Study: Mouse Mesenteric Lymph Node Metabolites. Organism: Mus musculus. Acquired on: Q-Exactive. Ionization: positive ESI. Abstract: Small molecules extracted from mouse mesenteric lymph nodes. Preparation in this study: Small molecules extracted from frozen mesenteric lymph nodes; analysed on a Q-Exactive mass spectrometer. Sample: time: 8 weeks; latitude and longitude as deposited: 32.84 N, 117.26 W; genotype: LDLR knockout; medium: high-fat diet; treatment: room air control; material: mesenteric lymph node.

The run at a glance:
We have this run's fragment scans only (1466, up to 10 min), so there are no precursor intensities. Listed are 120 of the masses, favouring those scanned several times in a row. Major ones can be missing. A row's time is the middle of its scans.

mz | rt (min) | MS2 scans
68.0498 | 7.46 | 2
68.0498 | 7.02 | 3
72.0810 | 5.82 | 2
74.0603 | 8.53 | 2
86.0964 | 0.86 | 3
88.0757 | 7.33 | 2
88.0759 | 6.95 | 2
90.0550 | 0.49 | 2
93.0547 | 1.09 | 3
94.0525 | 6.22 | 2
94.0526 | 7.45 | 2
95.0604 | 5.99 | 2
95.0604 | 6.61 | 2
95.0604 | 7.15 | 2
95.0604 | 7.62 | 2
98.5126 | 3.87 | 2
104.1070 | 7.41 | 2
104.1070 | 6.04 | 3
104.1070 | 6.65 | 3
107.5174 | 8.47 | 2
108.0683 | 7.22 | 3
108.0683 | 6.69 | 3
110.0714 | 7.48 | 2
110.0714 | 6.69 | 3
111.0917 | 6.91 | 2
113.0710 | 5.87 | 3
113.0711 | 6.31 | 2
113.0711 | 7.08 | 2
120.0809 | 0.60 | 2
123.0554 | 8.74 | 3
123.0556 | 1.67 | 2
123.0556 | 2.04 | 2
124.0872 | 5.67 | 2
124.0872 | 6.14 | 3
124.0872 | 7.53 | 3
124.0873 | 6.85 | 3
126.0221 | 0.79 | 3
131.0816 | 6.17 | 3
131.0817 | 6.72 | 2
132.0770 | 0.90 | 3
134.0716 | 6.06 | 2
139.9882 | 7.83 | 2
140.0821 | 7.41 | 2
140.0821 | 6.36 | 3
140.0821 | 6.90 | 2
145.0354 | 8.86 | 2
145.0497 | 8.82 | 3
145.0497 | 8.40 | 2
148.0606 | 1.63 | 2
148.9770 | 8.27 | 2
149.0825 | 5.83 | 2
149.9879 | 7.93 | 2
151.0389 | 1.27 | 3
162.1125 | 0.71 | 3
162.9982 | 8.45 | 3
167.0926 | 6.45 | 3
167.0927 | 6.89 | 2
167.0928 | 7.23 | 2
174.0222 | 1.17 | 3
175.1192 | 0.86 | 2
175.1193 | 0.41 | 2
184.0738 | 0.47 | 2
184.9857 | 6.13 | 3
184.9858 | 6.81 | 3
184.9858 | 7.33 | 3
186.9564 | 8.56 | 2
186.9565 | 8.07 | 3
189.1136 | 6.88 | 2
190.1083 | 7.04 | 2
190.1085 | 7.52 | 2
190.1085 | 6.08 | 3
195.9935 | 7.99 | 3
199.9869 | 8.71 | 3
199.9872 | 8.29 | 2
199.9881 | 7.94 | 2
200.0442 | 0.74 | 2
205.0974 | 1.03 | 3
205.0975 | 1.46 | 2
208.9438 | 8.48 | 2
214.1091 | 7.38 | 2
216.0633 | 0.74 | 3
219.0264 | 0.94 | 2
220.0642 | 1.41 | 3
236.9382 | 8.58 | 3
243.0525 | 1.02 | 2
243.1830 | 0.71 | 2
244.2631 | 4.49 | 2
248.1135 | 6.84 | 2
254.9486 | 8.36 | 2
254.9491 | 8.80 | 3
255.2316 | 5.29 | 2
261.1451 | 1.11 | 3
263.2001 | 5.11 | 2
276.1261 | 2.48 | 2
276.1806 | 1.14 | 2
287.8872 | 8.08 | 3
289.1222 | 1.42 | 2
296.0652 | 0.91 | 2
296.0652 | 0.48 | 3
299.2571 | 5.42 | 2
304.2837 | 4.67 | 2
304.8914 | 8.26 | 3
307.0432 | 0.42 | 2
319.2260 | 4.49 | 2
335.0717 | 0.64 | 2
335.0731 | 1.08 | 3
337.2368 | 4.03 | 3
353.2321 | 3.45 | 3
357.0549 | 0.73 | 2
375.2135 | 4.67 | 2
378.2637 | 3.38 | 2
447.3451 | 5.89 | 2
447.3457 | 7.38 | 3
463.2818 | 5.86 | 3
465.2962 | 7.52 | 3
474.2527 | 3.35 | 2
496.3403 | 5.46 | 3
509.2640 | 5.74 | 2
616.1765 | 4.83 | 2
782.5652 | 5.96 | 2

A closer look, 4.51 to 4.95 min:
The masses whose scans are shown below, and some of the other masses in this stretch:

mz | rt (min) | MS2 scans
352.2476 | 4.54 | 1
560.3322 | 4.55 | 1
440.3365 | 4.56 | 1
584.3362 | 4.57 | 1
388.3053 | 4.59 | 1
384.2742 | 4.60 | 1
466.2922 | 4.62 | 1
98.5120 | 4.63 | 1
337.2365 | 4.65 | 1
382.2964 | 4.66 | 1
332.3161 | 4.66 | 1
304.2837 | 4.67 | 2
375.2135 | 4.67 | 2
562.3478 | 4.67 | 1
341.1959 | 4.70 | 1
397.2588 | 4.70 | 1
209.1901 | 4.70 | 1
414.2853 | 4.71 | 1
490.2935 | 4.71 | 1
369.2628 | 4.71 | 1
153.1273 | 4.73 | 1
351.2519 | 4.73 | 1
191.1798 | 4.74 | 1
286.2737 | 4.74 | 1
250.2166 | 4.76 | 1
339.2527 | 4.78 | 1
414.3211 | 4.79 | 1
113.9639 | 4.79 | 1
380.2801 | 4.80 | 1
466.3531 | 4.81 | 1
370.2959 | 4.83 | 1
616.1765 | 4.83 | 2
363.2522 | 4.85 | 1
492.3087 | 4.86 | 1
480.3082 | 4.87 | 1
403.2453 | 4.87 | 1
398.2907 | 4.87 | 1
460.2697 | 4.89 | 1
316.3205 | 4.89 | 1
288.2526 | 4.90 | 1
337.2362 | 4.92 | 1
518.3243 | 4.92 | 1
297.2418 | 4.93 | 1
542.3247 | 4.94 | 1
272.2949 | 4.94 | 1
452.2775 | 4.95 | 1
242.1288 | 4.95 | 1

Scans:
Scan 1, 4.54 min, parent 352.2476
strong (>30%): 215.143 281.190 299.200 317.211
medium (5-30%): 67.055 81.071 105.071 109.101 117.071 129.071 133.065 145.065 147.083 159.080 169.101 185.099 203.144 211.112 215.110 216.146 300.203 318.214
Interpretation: C20H34NO4+; most likely C20H30O4 as [M+NH4]+. No structure assigned. Estimated probability 0.81.
Assigned peaks:
  317.211: C20H29O3+ (H2O + NH3 lost)
  299.200: C20H27O2+ (2 H2O + NH3 lost)
  281.190: C20H25O+
  203.144: C14H19O+
  169.101: C13H13+
  159.080: C11H11O+
  145.065: C10H9O+
  133.065: C9H9O+
  109.101: C8H13+
  105.071: C8H9+
  81.071: C6H9+
  67.055: C5H7+

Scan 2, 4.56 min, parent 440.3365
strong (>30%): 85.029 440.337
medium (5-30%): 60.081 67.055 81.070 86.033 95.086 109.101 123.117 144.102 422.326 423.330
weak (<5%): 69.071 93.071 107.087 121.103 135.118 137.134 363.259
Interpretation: Fragments are those of a acylcarnitine. Mass fits CAR 18:2;O, C25H45NO5, as [M+H]+. Only the carbons, unsaturation and extra oxygens of the chain are known.
Assigned peaks:
  440.337: precursor
  422.326: C25H44NO4+ (H2O lost)
  144.102: C7H14NO2+
  123.117: C9H15+
  109.101: C8H13+
  95.086: C7H11+
  93.071: C7H9+
  85.029: C4H5O2+
  81.070: C6H9+
  69.071: C5H9+
  67.055: C5H7+
  60.081: C3H10N+

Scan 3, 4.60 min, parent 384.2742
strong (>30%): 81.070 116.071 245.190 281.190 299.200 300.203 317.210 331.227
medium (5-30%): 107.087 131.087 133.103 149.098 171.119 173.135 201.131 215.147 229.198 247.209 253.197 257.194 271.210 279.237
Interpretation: Small ions: 116.071 C5H10NO2+, 107.087 C8H11+, 81.070 C6H9+.

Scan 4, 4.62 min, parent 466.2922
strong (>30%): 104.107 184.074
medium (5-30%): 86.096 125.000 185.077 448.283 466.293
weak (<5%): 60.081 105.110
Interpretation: [M+H]+ of LPC 14:1, C22H44NO7P (rule-based lipid annotation).
Assigned peaks:
  466.293: precursor
  448.283: C22H43NO6P+ (H2O lost)
  184.074: C5H15NO4P+
  125.000: C2H6O4P+
  104.107: C5H14NO+
  86.096: C5H12N+
  60.081: C3H10N+

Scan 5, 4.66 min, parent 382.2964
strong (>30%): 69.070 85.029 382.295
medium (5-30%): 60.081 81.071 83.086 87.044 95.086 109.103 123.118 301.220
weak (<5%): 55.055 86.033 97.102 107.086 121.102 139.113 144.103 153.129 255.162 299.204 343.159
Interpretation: Composition C22H40NO4+; not identified further. Estimated probability 1.00.
Assigned peaks:
  382.295: precursor
  144.103: C7H14NO2+
  109.103: C8H13+
  107.086: C8H11+
  97.102: C7H13+
  95.086: C7H11+
  87.044: C4H7O2+
  85.029: C4H5O2+
  83.086: C6H11+
  81.071: C6H9+
  69.070: C5H9+
  60.081: C3H10N+

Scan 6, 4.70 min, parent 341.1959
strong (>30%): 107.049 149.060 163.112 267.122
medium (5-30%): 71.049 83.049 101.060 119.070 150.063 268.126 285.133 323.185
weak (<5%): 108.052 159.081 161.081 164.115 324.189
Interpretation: C18H29O6+; most likely C18H28O6 as [M+H]+. No structure assigned. Estimated probability 1.00.
Assigned peaks:
  323.185: C18H27O5+ (H2O lost)
  285.133: C14H21O6+ (C4H8 lost)
  267.122: C14H19O5+ (C4H10O lost)
  163.112: C11H15O+
  161.081: C7H13O4+
  149.060: C9H9O2+
  119.070: C5H11O3+
  107.049: C7H7O+
  101.060: C5H9O2+
  83.049: C5H7O+
  71.049: C4H7O+
Chance of each structure for C18H28O6 [M+H]+:
  CC(C)(C)c1cc(CCC(=O)OCC(CO)(CO)CO)ccc1O (in silico): 21%
  something else: 79%

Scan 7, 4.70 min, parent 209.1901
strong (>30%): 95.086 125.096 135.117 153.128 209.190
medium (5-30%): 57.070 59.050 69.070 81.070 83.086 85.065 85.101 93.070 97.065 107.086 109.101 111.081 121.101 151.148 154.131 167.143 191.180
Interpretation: Composition C14H25O+; not identified further. Estimated probability 1.00.
Assigned peaks:
  209.190: precursor
  191.180: C14H23+ (H2O lost)
  167.143: C11H19O+ (C3H6 lost)
  153.128: C10H17O+ (C4H8 lost)
  151.148: C11H19+ (C3H6O lost)
  135.117: C10H15+ (C4H10O lost)
  125.096: C8H13O+ (C6H12 lost)
  121.101: C9H13+ (C5H12O lost)
  111.081: C7H11O+ (C7H14 lost)
  109.101: C8H13+
  107.086: C8H11+
  97.065: C6H9O+
  95.086: C7H11+
  93.070: C7H9+
  85.101: C6H13+
  85.065: C5H9O+
  83.086: C6H11+
  81.070: C6H9+
  69.070: C5H9+
  59.050: C3H7O+
  57.070: C4H9+

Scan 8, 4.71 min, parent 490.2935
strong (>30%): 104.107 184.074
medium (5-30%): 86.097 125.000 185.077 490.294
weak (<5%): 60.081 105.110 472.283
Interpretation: Fragments are those of a lysophosphatidylcholine. Mass fits LPC 16:3, C24H44NO7P, as [M+H]+.
Assigned peaks:
  490.294: precursor
  184.074: C5H15NO4P+
  125.000: C2H6O4P+
  104.107: C5H14NO+
  86.097: C5H12N+
  60.081: C3H10N+

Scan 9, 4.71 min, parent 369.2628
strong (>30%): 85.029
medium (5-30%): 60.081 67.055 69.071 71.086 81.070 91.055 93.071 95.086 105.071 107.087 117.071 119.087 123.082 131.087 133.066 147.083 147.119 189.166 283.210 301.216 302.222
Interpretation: Tentative composition C21H37O5+. Estimated probability 0.80.
Assigned peaks:
  301.216: C20H29O2+
  133.066: C9H9O+
  123.082: C8H11O+
  105.071: C8H9+
  95.086: C7H11+
  93.071: C7H9+
  91.055: C7H7+
  85.029: C4H5O2+
  81.070: C6H9+
  71.086: C5H11+
  69.071: C5H9+
  67.055: C5H7+

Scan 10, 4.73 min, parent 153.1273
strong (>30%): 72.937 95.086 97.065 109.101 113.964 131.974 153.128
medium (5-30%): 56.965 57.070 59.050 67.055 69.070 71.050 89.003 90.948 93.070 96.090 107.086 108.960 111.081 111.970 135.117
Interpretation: Composition C10H17O+; not identified further.

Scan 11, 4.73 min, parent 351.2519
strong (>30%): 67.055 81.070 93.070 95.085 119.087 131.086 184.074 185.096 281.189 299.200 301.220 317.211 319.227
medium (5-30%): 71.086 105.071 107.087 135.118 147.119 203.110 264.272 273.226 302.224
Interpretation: Neutral losses: CH4O to 319.227. Small ions: 131.086 C10H11+, 119.087 C9H11+, 107.087 C8H11+, 105.071 C8H9+, 95.085 C7H11+, 93.070 C7H9+, 81.070 C6H9+, 71.086 C5H11+, 67.055 C5H7+.

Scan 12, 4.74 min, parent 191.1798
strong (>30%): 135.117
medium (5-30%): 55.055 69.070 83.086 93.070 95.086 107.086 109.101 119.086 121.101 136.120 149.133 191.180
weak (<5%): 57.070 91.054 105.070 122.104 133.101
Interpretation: Composition C14H23+; not identified further. Estimated probability 1.00.
Assigned peaks:
  191.180: precursor
  149.133: C11H17+ (C3H6 lost)
  135.117: C10H15+ (C4H8 lost)
  121.101: C9H13+ (C5H10 lost)
  119.086: C9H11+ (C5H12 lost)
  109.101: C8H13+ (C6H10 lost)
  107.086: C8H11+ (C6H12 lost)
  105.070: C8H9+ (C6H14 lost)
  95.086: C7H11+ (C7H12 lost)
  93.070: C7H9+ (C7H14 lost)
  91.054: C7H7+
  83.086: C6H11+
  69.070: C5H9+
  57.070: C4H9+
  55.055: C4H7+

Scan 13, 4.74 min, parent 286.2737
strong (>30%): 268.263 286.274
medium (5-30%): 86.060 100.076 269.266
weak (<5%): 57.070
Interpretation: C17H36NO2+; most likely C17H35NO2 as [M+H]+. No structure assigned. Estimated probability 0.88.
Assigned peaks:
  286.274: precursor
  268.263: C17H34NO+ (H2O lost)
  100.076: C5H10NO+
  86.060: C4H8NO+

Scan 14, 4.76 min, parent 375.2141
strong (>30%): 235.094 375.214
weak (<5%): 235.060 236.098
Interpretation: Composition C20H32NaO5+; not identified further. Estimated probability 0.96.
Assigned peaks:
  375.214: precursor
  235.094: C11H16NaO4+

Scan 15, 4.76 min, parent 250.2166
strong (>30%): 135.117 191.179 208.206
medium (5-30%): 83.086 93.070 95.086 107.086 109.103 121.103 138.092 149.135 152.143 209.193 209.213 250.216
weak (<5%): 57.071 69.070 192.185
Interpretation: Composition C16H28NO+; not identified further. Estimated probability 0.99.
Assigned peaks:
  250.216: precursor
  208.206: C14H26N+ (C2H2O lost)
  191.179: C14H23+ (C2H5NO lost)
  152.143: C10H18N+ (C6H10O lost)
  138.092: C8H12NO+
  135.117: C10H15+
  109.103: C8H13+
  107.086: C8H11+
  95.086: C7H11+
  93.070: C7H9+
  83.086: C6H11+

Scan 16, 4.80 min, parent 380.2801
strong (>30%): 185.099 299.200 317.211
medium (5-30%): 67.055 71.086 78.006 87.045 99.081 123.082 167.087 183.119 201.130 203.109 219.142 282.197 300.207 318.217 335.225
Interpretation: Tentative composition C22H38NO4+. Estimated probability 0.86.
Assigned peaks:
  317.211: C20H29O3+
  299.200: C20H27O2+
  99.081: C6H11O+
  87.045: C4H7O2+
  71.086: C5H11+
  67.055: C5H7+

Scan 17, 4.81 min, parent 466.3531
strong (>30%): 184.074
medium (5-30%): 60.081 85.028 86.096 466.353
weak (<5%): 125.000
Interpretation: Small ions: 86.096 C5H12N+, 85.028 C4H5O2+, 60.081 C3H10N+.

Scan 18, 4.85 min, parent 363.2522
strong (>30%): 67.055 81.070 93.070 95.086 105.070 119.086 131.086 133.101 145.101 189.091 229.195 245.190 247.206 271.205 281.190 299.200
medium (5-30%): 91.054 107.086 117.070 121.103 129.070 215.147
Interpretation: Tentatively CCCCCC(O)C=CC1C(O)CC(=O)C1CC=CCCCC(=O)OCC or a related isomer (C22H36O5, [M+H-H2O]+). Estimated probability 0.51.
Assigned peaks:
  299.200: C20H27O2+
  281.190: C20H25O+
  271.205: C19H27O+ (C3H8O3 lost)
  247.206: C17H27O+
  245.190: C17H25O+
  229.195: C17H25+
  189.091: C12H13O2+
  145.101: C11H13+
  133.101: C10H13+
  131.086: C10H11+
  129.070: C10H9+
  119.086: C9H11+
  117.070: C9H9+
  107.086: C8H11+
  105.070: C8H9+
  95.086: C7H11+
  93.070: C7H9+
  91.054: C7H7+
  81.070: C6H9+
  67.055: C5H7+
Chance of each structure for C22H36O5 [M+H-H2O]+:
  CCCCCC(O)C=CC1C(O)CC(=O)C1CC=CCCCC(=O)OCC: 41%
  something else: 59%

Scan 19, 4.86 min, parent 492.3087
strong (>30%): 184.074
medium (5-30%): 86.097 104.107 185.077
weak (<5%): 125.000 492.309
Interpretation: Lipid: LPC 16:2 (C24H46NO7P, [M+H]+).
Assigned peaks:
  492.309: precursor
  184.074: C5H15NO4P+
  125.000: C2H6O4P+
  104.107: C5H14NO+
  86.097: C5H12N+

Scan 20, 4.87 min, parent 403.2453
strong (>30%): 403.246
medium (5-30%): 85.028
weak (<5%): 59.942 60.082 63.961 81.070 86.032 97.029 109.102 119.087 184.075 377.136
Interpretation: Tentative composition C22H36NaO5+. This ion alone may not settle the call. Estimated probability 0.78.
Assigned peaks:
  403.246: precursor
  119.087: C9H11+
  109.102: C8H13+
  97.029: C5H5O2+
  85.028: C4H5O2+
  81.070: C6H9+

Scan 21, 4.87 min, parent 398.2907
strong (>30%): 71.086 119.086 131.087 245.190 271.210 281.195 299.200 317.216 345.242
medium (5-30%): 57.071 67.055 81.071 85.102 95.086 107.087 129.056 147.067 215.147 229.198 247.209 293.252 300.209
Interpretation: Tentative composition C22H40NO5+. Estimated probability 0.80.
Assigned peaks:
  345.242: C22H33O3+ (2 H2O + NH3 lost)
  299.200: C20H27O2+
  119.086: C9H11+
  107.087: C8H11+
  95.086: C7H11+
  85.102: C6H13+
  81.071: C6H9+
  71.086: C5H11+
  67.055: C5H7+
  57.071: C4H9+

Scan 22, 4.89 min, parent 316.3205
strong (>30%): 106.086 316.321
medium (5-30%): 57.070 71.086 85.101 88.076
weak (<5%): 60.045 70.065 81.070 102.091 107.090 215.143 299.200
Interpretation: Composition C19H42NO2+; not identified further. Estimated probability 1.00.
Assigned peaks:
  316.321: precursor
  85.101: C6H13+
  71.086: C5H11+
  57.070: C4H9+

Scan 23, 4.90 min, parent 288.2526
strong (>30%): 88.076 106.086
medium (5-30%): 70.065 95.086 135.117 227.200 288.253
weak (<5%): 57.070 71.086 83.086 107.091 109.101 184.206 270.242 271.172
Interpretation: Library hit: Lauryl diethanolamide; C16H33NO3; [M+H]+; CCCCCCCCCCCC(=O)N(CCO)CCO. Chain isomers are possible.
Assigned peaks:
  288.253: precursor
  270.242: C16H32NO2+ (H2O lost)
  227.200: C14H27O2+ (C2H7NO lost)
  109.101: C8H13+
  106.086: C4H12NO2+
  95.086: C7H11+
  88.076: C4H10NO+
  83.086: C6H11+
  71.086: C5H11+
  70.065: C4H8N+
  57.070: C4H9+

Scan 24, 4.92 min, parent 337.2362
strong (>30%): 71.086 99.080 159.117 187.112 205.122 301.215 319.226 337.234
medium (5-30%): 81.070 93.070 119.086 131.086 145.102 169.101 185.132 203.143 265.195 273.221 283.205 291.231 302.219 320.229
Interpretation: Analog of 13,14-dihydro-15-keto Prostaglandin E1 (CCCCCC(=O)CCC1C(O)CC(=O)C1CCCCCCC(=O)O); mass difference -18.0106, -H2O. Ion formula C20H33O4+. Reads as water lost: an anhydro form, or an in-source dehydration ion of the same compound. The scaffold is a hypothesis.
Assigned peaks:
  337.234: precursor
  319.226: C20H31O3+ (H2O lost)
  301.215: C20H29O2+ (2 H2O lost)
  291.231: C19H31O2+ (CH2O2 lost)
  283.205: C20H27O+ (3 H2O lost)
  273.221: C19H29O+ (CH2O2 + H2O lost)
  265.195: C20H25+
  205.122: C13H17O2+
  203.143: C14H19O+
  185.132: C14H17+
  169.101: C13H13+
  159.117: C12H15+
  145.102: C11H13+
  131.086: C10H11+
  119.086: C9H11+
  99.080: C6H11O+
  93.070: C7H9+
  81.070: C6H9+
  71.086: C5H11+

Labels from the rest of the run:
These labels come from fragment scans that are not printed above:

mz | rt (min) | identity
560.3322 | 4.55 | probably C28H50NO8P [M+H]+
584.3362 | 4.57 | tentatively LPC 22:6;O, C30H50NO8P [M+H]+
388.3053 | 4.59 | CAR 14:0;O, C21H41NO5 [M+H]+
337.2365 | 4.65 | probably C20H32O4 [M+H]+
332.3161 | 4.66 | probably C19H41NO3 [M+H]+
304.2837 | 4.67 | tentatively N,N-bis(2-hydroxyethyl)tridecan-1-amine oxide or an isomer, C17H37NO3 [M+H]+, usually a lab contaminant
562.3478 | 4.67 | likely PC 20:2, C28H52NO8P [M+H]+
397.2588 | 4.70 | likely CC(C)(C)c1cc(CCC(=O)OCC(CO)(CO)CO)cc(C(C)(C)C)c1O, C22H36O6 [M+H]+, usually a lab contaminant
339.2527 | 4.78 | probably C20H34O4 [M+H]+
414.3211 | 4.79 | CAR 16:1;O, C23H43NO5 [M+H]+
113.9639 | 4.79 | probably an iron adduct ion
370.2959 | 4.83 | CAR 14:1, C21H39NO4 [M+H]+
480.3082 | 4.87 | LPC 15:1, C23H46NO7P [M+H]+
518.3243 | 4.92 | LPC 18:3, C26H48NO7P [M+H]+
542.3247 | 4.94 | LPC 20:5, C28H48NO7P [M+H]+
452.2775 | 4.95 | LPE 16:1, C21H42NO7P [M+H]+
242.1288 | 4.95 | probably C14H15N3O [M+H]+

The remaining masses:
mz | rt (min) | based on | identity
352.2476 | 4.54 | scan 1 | probably C20H30O4 [M+NH4]+
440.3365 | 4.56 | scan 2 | CAR 18:2;O, C25H45NO5 [M+H]+
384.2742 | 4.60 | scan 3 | unknown
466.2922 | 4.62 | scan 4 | LPC 14:1, C22H44NO7P [M+H]+
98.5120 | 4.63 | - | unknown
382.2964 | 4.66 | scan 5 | C22H40NO4+
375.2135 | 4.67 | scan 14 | C20H32NaO5+
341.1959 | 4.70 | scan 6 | probably C18H28O6 [M+H]+
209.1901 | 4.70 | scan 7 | C14H25O+
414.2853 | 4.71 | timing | probably [M+NH4]+ of the molecule that gives 397.2588 (C22H36O6), usually a lab contaminant
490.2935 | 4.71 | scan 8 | LPC 16:3, C24H44NO7P [M+H]+
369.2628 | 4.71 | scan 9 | tentatively C21H37O5+
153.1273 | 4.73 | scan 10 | probably C10H17O+
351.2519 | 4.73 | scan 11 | unknown
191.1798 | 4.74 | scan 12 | C14H23+
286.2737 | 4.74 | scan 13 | probably C17H35NO2 [M+H]+
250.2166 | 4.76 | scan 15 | C16H28NO+
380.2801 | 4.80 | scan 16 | tentatively C22H38NO4+
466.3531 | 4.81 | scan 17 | unknown
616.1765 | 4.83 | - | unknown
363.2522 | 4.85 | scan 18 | tentatively CCCCCC(O)C=CC1C(O)CC(=O)C1CC=CCCCC(=O)OCC or an isomer, C22H36O5 [M+H-H2O]+
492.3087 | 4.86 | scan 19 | LPC 16:2, C24H46NO7P [M+H]+
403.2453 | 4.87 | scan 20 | tentatively C22H36NaO5+
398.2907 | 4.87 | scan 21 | tentatively C22H40NO5+
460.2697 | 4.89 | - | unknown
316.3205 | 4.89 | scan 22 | C19H42NO2+
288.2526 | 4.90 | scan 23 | putatively Lauryl diethanolamide or an isomer, C16H33NO3 [M+H]+, usually a lab contaminant
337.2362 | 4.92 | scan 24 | C20H33O4+
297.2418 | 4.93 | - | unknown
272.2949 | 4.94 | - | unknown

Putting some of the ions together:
- At 4.70 min, 2 masses probably come from one molecule, likely CC(C)(C)c1cc(CCC(=O)OCC(CO)(CO)CO)cc(C(C)(C)C)c1O (C22H36O6), usually a lab contaminant: 397.2588 [M+H]+ and 414.2853 [M+NH4]+.